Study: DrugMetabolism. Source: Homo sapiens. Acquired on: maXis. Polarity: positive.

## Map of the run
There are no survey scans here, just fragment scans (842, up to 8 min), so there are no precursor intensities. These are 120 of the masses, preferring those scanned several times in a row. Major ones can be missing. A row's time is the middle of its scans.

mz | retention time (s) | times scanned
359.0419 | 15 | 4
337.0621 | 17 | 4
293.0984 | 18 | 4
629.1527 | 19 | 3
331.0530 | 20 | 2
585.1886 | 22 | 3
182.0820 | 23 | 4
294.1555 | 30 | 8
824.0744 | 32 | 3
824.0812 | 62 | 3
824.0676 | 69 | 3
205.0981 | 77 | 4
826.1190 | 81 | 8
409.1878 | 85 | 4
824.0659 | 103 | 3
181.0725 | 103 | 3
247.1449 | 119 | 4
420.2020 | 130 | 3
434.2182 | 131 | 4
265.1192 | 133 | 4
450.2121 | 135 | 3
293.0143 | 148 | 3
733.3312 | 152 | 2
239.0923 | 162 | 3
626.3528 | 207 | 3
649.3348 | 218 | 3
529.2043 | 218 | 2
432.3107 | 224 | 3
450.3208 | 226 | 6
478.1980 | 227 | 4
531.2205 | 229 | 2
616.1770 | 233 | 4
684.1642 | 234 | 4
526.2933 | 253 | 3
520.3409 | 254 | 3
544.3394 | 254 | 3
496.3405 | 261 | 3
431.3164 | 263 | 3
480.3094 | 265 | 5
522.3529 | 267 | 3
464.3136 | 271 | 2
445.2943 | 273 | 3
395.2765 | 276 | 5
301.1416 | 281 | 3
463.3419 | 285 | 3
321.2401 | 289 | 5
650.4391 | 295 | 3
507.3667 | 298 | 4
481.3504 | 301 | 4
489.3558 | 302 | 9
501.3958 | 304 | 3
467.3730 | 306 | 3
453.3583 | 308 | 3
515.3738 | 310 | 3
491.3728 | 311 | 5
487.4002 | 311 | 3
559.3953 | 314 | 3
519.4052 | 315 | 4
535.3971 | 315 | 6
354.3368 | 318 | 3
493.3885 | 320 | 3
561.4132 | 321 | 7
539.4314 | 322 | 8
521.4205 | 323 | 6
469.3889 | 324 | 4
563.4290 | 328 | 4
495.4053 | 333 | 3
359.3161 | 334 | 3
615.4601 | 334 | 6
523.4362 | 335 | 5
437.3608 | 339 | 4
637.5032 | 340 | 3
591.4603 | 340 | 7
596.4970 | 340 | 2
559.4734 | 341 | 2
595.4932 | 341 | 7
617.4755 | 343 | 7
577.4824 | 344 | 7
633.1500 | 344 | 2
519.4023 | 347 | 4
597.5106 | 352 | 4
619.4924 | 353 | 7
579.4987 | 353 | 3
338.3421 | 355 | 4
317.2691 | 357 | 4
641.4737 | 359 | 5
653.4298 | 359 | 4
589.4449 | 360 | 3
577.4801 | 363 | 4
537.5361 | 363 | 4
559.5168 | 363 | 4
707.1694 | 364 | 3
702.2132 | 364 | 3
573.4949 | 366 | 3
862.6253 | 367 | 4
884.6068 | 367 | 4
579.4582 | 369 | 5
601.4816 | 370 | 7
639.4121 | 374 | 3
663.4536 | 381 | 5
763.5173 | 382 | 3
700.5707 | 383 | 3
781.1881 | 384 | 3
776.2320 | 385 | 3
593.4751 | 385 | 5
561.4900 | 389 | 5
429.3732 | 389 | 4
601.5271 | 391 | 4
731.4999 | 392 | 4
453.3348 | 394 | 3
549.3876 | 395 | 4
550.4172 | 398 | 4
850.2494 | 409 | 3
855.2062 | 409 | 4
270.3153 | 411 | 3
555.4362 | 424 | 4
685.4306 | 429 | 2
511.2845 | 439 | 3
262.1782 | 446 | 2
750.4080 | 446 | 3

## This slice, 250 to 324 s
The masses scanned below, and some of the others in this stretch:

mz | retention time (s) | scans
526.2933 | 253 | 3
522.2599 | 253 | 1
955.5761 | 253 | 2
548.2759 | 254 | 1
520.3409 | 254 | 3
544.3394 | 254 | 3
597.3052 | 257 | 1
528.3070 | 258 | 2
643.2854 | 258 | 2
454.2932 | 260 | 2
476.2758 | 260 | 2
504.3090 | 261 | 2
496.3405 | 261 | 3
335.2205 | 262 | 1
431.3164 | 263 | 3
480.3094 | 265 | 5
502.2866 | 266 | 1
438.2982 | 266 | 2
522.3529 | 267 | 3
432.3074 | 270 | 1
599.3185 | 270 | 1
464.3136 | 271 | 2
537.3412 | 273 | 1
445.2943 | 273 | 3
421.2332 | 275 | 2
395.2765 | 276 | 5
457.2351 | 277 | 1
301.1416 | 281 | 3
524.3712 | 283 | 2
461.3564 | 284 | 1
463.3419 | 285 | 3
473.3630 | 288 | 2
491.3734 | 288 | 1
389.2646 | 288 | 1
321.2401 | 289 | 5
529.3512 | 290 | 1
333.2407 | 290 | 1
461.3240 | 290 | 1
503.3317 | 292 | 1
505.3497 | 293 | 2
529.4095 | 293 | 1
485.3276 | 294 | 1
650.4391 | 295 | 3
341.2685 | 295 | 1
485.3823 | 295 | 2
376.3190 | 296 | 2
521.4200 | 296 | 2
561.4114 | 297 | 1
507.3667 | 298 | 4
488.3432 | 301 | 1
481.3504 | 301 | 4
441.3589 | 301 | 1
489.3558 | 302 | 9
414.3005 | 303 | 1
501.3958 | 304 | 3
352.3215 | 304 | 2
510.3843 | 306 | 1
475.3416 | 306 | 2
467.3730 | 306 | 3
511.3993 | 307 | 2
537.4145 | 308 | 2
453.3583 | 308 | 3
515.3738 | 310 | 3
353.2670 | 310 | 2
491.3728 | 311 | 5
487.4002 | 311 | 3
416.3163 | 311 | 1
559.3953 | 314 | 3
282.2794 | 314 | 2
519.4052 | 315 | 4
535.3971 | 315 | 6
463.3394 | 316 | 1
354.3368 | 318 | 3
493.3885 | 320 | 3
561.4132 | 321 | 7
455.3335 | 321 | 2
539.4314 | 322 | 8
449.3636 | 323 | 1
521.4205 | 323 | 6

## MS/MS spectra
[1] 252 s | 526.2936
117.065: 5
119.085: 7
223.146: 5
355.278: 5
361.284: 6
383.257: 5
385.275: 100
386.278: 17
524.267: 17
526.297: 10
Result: Lipid: LPE 22:6 (C27H44NO7P, [M+H]+).
Assigned peaks:
119.085 C9H11+
223.146 C10H24O3P+
383.257 C18H40O6P+
385.275 C25H37O3+
526.297 C27H45NO7P+ (precursor)

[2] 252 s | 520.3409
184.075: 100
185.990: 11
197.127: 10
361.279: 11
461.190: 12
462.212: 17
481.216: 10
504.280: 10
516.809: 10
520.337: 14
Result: Tentatively the lipid LPC 18:2 (C26H50NO7P, [M+H]+). (p = 0.58).
Assigned peaks:
184.075 C5H15NO4P+
520.337 C26H51NO7P+ (precursor)

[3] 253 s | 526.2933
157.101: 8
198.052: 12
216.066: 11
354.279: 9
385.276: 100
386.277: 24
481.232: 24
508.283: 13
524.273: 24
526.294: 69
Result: lysophosphatidylethanolamine; LPE 22:6; C27H44NO7P; [M+H]+. Double-bond position and branching are not determined.
Assigned peaks:
157.101 C12H13+
198.052 C5H13NO5P+
385.276 C25H37O3+
508.283 C27H43NO6P+
526.294 C27H45NO7P+ (precursor)

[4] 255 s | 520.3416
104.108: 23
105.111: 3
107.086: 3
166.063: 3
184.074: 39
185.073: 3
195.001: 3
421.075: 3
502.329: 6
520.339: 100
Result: Level 3: LPC 18:2 | C26H50NO7P | [M+H]+.
Assigned peaks:
104.108 C5H14NO+
107.086 C8H11+
166.063 C5H13NO3P+
184.074 C5H15NO4P+
502.329 C26H49NO6P+
520.339 C26H51NO7P+ (precursor)

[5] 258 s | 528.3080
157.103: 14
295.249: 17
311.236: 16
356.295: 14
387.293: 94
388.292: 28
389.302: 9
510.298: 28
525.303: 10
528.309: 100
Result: Fragments are those of a lysophosphatidylethanolamine. Mass fits LPE 22:5, C27H46NO7P, as [M+H]+. Double-bond position and branching are not determined.
Assigned peaks:
157.103 C12H13+
387.293 C25H39O3+
510.298 C27H45NO6P+
528.309 C27H47NO7P+ (precursor)

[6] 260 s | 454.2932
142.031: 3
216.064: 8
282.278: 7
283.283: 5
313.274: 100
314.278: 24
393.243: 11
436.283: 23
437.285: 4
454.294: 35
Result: Lipid: LPE 16:0 (C21H44NO7P, [M+H]+). Branching and the place of the chain on the backbone are not determined.
Assigned peaks:
216.064 C5H15NO6P+
313.274 C19H37O3+
393.243 C19H38O6P+
436.283 C21H43NO6P+
454.294 C21H45NO7P+ (precursor)

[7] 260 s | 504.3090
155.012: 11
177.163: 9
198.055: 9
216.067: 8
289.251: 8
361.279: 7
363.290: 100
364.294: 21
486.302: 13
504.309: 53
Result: LPE 20:3, C25H46NO7P, [M+H]+; lysophosphatidylethanolamine by its class-specific fragments. Double-bond position and branching are not determined.
Assigned peaks:
155.012 C3H8O5P+
198.055 C12H8NO2+
216.067 C12H10NO3+
363.290 C23H39O3+
486.302 C25H45NO6P+
504.309 C25H47NO7P+ (precursor)

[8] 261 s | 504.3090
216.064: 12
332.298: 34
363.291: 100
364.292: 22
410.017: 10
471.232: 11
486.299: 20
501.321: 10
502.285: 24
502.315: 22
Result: Level 3: LPE 20:3 | C25H46NO7P | [M+H]+. The chain is known only by its carbons and double bonds.
Assigned peaks:
216.064 C5H15NO6P+
332.298 C22H38NO+
363.291 C23H39O3+
486.299 C25H45NO6P+

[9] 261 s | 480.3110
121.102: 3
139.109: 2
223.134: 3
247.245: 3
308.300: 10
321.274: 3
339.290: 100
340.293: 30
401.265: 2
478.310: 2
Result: LPE 18:1, C23H46NO7P, [M+H]+; lysophosphatidylethanolamine by its class-specific fragments. The chain is known only by its carbons and double bonds.
Assigned peaks:
339.290 C21H39O3+

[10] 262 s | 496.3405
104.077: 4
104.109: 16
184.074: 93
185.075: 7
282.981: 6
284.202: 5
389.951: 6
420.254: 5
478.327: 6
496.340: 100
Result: Level 3: LPC 16:0 | C24H50NO7P | [M+H]+. The spectrum gives chain length, not branching or attachment site.
Assigned peaks:
184.074 C5H15NO4P+
496.340 C24H51NO7P+ (precursor)

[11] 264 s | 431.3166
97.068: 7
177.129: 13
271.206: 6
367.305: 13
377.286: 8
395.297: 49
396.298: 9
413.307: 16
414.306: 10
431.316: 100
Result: The ion is C27H43O4+. (p = 1.00).
Assigned peaks:
177.129 C12H17O+
271.206 C19H27O+
377.286 C27H37O+
395.297 C27H39O2+
413.307 C27H41O3+
431.316 C27H43O4+ (precursor)

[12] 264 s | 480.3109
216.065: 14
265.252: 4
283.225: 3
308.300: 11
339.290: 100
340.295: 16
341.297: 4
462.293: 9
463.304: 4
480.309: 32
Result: [M+H]+ of LPE 18:1, C23H46NO7P (rule-based lipid annotation). The chain is known only by its carbons and double bonds.
Assigned peaks:
265.252 C18H33O+
339.290 C21H39O3+
480.309 C23H47NO7P+ (precursor)

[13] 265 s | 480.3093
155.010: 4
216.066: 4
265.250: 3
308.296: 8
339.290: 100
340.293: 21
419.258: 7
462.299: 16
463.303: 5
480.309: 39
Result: Lipid: LPE 18:1 (C23H46NO7P, [M+H]+).
Assigned peaks:
155.010 C3H8O5P+
308.296 C20H38NO+
339.290 C21H39O3+
419.258 C21H40O6P+
462.299 C23H45NO6P+
480.309 C23H47NO7P+ (precursor)

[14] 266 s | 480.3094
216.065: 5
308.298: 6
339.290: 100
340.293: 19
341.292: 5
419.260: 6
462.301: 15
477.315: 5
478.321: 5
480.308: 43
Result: [M+H]+ of LPE 18:1, C23H46NO7P (rule-based lipid annotation).
Assigned peaks:
216.065 C5H15NO6P+
308.298 C20H38NO+
339.290 C21H39O3+
419.260 C21H40O6P+
462.301 C23H45NO6P+
480.308 C23H47NO7P+ (precursor)

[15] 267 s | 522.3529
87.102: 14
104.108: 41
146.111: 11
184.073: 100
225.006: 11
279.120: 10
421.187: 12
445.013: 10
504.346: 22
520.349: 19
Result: Fragments are those of a lysophosphatidylcholine. Mass fits LPC 18:1, C26H52NO7P, as [M+H]+.
Assigned peaks:
104.108 C5H14NO+
504.346 C26H51NO6P+

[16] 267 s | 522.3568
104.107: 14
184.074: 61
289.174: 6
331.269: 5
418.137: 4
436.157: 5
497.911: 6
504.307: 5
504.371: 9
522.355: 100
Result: LPC 18:1, C26H52NO7P, [M+H]+; lysophosphatidylcholine by its class-specific fragments.
Assigned peaks:
104.107 C5H14NO+
184.074 C5H15NO4P+
522.355 C26H53NO7P+ (precursor)

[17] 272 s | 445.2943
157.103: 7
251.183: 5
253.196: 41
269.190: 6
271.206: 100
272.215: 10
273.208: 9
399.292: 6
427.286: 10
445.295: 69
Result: The ion is C27H41O5+. (p = 0.99).
Assigned peaks:
157.103 C12H13+
253.196 C19H25+
269.190 C19H25O+
271.206 C19H27O+
399.292 C26H39O3+
427.286 C27H39O4+
445.295 C27H41O5+ (precursor)

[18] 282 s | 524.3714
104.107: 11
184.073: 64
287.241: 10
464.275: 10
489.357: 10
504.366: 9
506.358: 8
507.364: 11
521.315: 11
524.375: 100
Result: Lipid: LPC 18:0 (C26H54NO7P, [M+H]+). The spectrum gives chain length, not branching or attachment site.
Assigned peaks:
104.107 C5H14NO+
184.073 C5H15NO4P+
524.375 C26H55NO7P+ (precursor)

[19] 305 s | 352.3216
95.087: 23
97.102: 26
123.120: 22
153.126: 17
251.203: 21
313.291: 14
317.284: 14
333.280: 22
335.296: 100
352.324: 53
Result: The ion is C22H42NO2+. (p = 0.91).
Assigned peaks:
97.102 C7H13+
251.203 C16H27O2+
317.284 C22H37O+
335.296 C22H39O2+
352.324 C22H42NO2+ (precursor)

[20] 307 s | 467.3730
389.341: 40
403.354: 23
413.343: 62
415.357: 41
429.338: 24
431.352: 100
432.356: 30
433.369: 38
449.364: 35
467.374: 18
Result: Tentative composition C28H51O5+. (p = 0.65).
Assigned peaks:
389.341 C26H45O2+
413.343 C28H45O2+
431.352 C28H47O3+
449.364 C28H49O4+

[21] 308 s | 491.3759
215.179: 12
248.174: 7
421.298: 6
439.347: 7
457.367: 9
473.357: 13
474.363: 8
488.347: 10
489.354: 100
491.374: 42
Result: Tentative composition C30H51O5+. A better scan would help confirm this.

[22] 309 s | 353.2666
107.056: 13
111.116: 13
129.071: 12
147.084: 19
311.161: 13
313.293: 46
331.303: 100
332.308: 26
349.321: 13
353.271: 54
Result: Tentative composition C19H38NaO4+. This ion alone may not settle the call. Some main peaks are unassigned, so the spectrum may be mixed.

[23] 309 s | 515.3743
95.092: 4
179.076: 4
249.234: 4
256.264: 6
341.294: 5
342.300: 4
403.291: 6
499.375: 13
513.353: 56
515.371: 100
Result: Formula: undetermined. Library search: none.

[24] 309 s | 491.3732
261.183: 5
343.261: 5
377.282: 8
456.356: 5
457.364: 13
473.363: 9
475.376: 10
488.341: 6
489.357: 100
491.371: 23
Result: Tentative composition C30H51O5+.

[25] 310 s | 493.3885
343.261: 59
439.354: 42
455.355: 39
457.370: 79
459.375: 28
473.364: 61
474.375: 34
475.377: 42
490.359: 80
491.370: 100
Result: Tentative composition C30H53O5+.

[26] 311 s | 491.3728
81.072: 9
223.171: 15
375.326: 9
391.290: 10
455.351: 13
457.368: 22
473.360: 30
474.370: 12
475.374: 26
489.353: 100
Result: Tentative composition C30H51O5+.

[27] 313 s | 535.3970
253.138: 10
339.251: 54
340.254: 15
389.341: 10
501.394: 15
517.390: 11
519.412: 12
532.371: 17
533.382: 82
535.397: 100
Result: Mass differences fit H2O to 517.390, C6H10O4 to 389.341. Formula: undetermined. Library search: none.

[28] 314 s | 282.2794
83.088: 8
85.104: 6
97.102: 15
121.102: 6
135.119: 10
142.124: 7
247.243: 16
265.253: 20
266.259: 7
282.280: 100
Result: The ion is C18H36NO+. A better scan would help confirm this.

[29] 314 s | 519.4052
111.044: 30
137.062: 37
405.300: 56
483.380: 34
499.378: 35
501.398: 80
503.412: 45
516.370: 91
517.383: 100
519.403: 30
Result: Tentative composition C32H55O5+.

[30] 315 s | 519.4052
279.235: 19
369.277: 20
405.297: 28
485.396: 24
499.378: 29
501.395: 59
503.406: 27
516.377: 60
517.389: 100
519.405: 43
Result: Tentative composition C32H55O5+.

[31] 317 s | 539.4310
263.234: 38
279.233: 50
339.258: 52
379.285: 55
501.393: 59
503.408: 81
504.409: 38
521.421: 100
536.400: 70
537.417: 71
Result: Tentative composition C32H59O6+.

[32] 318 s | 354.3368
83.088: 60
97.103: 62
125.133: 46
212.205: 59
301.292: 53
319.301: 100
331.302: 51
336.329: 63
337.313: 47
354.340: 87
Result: The ion is C22H44NO2+.

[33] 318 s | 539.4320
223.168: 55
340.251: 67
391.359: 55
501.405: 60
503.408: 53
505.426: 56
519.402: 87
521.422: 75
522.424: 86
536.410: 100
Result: Tentative composition C32H59O6+. A better scan would help confirm this.

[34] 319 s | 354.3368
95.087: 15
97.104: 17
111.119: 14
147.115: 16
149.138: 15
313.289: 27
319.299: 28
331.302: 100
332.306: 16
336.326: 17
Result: Tentative composition C22H44NO2+. Some main peaks are unassigned, so the spectrum may be mixed.

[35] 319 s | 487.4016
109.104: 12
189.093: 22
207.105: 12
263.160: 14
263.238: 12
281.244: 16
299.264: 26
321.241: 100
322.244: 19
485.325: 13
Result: Tentative composition C28H55O6+. A better scan would help confirm this. Some main peaks are unassigned, so the spectrum may be mixed.

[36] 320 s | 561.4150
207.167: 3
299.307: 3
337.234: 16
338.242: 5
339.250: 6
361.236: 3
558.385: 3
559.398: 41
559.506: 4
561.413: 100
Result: Tentative composition C32H58NaO6+. A better scan would help confirm this.

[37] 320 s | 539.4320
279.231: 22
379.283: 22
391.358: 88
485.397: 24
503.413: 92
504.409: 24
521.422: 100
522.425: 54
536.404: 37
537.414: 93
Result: Tentative composition C32H59O6+.

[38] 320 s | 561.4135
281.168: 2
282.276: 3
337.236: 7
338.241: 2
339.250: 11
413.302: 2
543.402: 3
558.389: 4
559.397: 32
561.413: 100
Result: Tentative composition C32H58NaO6+. A better scan would help confirm this.

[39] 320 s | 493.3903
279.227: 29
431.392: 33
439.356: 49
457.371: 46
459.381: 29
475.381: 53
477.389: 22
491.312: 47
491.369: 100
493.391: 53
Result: Tentative composition C30H53O5+.

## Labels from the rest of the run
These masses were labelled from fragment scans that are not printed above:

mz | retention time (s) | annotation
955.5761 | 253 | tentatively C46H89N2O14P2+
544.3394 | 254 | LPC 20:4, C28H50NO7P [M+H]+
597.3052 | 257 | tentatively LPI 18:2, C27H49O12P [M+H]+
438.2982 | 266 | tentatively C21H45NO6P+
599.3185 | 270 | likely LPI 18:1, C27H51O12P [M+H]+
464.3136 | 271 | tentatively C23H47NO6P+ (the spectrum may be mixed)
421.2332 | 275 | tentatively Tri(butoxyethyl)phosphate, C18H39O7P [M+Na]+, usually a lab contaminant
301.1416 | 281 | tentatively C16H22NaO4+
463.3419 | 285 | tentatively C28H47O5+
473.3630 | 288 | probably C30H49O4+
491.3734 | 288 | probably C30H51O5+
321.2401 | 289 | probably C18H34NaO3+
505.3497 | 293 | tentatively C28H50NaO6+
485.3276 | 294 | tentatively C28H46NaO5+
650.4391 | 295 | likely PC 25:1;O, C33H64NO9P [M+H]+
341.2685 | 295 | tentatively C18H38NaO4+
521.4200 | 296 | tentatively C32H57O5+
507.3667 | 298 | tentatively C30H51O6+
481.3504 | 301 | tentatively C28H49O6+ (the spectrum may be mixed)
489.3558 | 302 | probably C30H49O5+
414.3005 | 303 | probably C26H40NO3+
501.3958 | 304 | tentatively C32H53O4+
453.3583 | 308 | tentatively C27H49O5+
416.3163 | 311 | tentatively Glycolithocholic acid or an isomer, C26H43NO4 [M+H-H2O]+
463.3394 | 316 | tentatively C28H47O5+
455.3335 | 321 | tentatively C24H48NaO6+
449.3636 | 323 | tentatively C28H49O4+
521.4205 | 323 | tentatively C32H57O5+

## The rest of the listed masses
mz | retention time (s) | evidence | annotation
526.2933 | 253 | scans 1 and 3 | LPE 22:6, C27H44NO7P [M+H]+
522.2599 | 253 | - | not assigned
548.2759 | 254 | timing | probably [M+Na]+ of the molecule that gives 526.2933 (LPE 22:6)
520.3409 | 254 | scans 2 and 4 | LPC 18:2, C26H50NO7P [M+H]+
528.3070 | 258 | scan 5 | LPE 22:5, C27H46NO7P [M+H]+
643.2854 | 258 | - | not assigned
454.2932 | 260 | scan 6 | LPE 16:0, C21H44NO7P [M+H]+
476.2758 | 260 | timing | probably [M+Na]+ of the molecule that gives 454.2932 (LPE 16:0)
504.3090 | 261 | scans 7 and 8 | LPE 20:3, C25H46NO7P [M+H]+
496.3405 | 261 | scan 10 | LPC 16:0, C24H50NO7P [M+H]+
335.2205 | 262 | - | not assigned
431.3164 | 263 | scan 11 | C27H43O4+
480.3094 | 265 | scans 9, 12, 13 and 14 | LPE 18:1, C23H46NO7P [M+H]+
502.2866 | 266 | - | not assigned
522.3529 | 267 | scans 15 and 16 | LPC 18:1, C26H52NO7P [M+H]+
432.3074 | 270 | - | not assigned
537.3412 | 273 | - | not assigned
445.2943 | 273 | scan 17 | C27H41O5+
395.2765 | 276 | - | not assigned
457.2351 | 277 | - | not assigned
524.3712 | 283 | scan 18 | LPC 18:0, C26H54NO7P [M+H]+
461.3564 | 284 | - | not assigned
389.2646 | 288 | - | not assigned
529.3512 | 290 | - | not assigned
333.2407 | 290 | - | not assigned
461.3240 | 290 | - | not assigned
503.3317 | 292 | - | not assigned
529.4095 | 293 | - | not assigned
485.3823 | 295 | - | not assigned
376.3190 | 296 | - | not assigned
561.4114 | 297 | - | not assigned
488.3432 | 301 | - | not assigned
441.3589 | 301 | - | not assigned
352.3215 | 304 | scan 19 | C22H42NO2+
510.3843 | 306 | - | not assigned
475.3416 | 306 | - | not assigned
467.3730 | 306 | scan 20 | tentatively C28H51O5+
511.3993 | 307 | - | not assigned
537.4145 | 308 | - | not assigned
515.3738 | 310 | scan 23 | not assigned
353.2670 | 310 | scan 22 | tentatively C19H38NaO4+ (the spectrum may be mixed)
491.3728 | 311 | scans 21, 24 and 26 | tentatively C30H51O5+
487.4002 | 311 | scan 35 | tentatively C28H55O6+ (the spectrum may be mixed)
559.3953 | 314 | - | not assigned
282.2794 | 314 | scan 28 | probably C18H36NO+
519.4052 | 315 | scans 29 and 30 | tentatively C32H55O5+
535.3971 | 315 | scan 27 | not assigned
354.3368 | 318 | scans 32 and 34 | probably C22H44NO2+
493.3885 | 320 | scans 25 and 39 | tentatively C30H53O5+
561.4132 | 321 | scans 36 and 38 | tentatively C32H58NaO6+
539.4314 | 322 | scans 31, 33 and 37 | tentatively C32H59O6+

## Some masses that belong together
- At 253 s, 2 masses probably come from one molecule, LPE 22:6 (C27H44NO7P): 526.2933 [M+H]+ and 548.2759 [M+Na]+.
- At 260 s, 2 masses probably come from one molecule, LPE 16:0 (C21H44NO7P): 454.2932 [M+H]+ and 476.2758 [M+Na]+.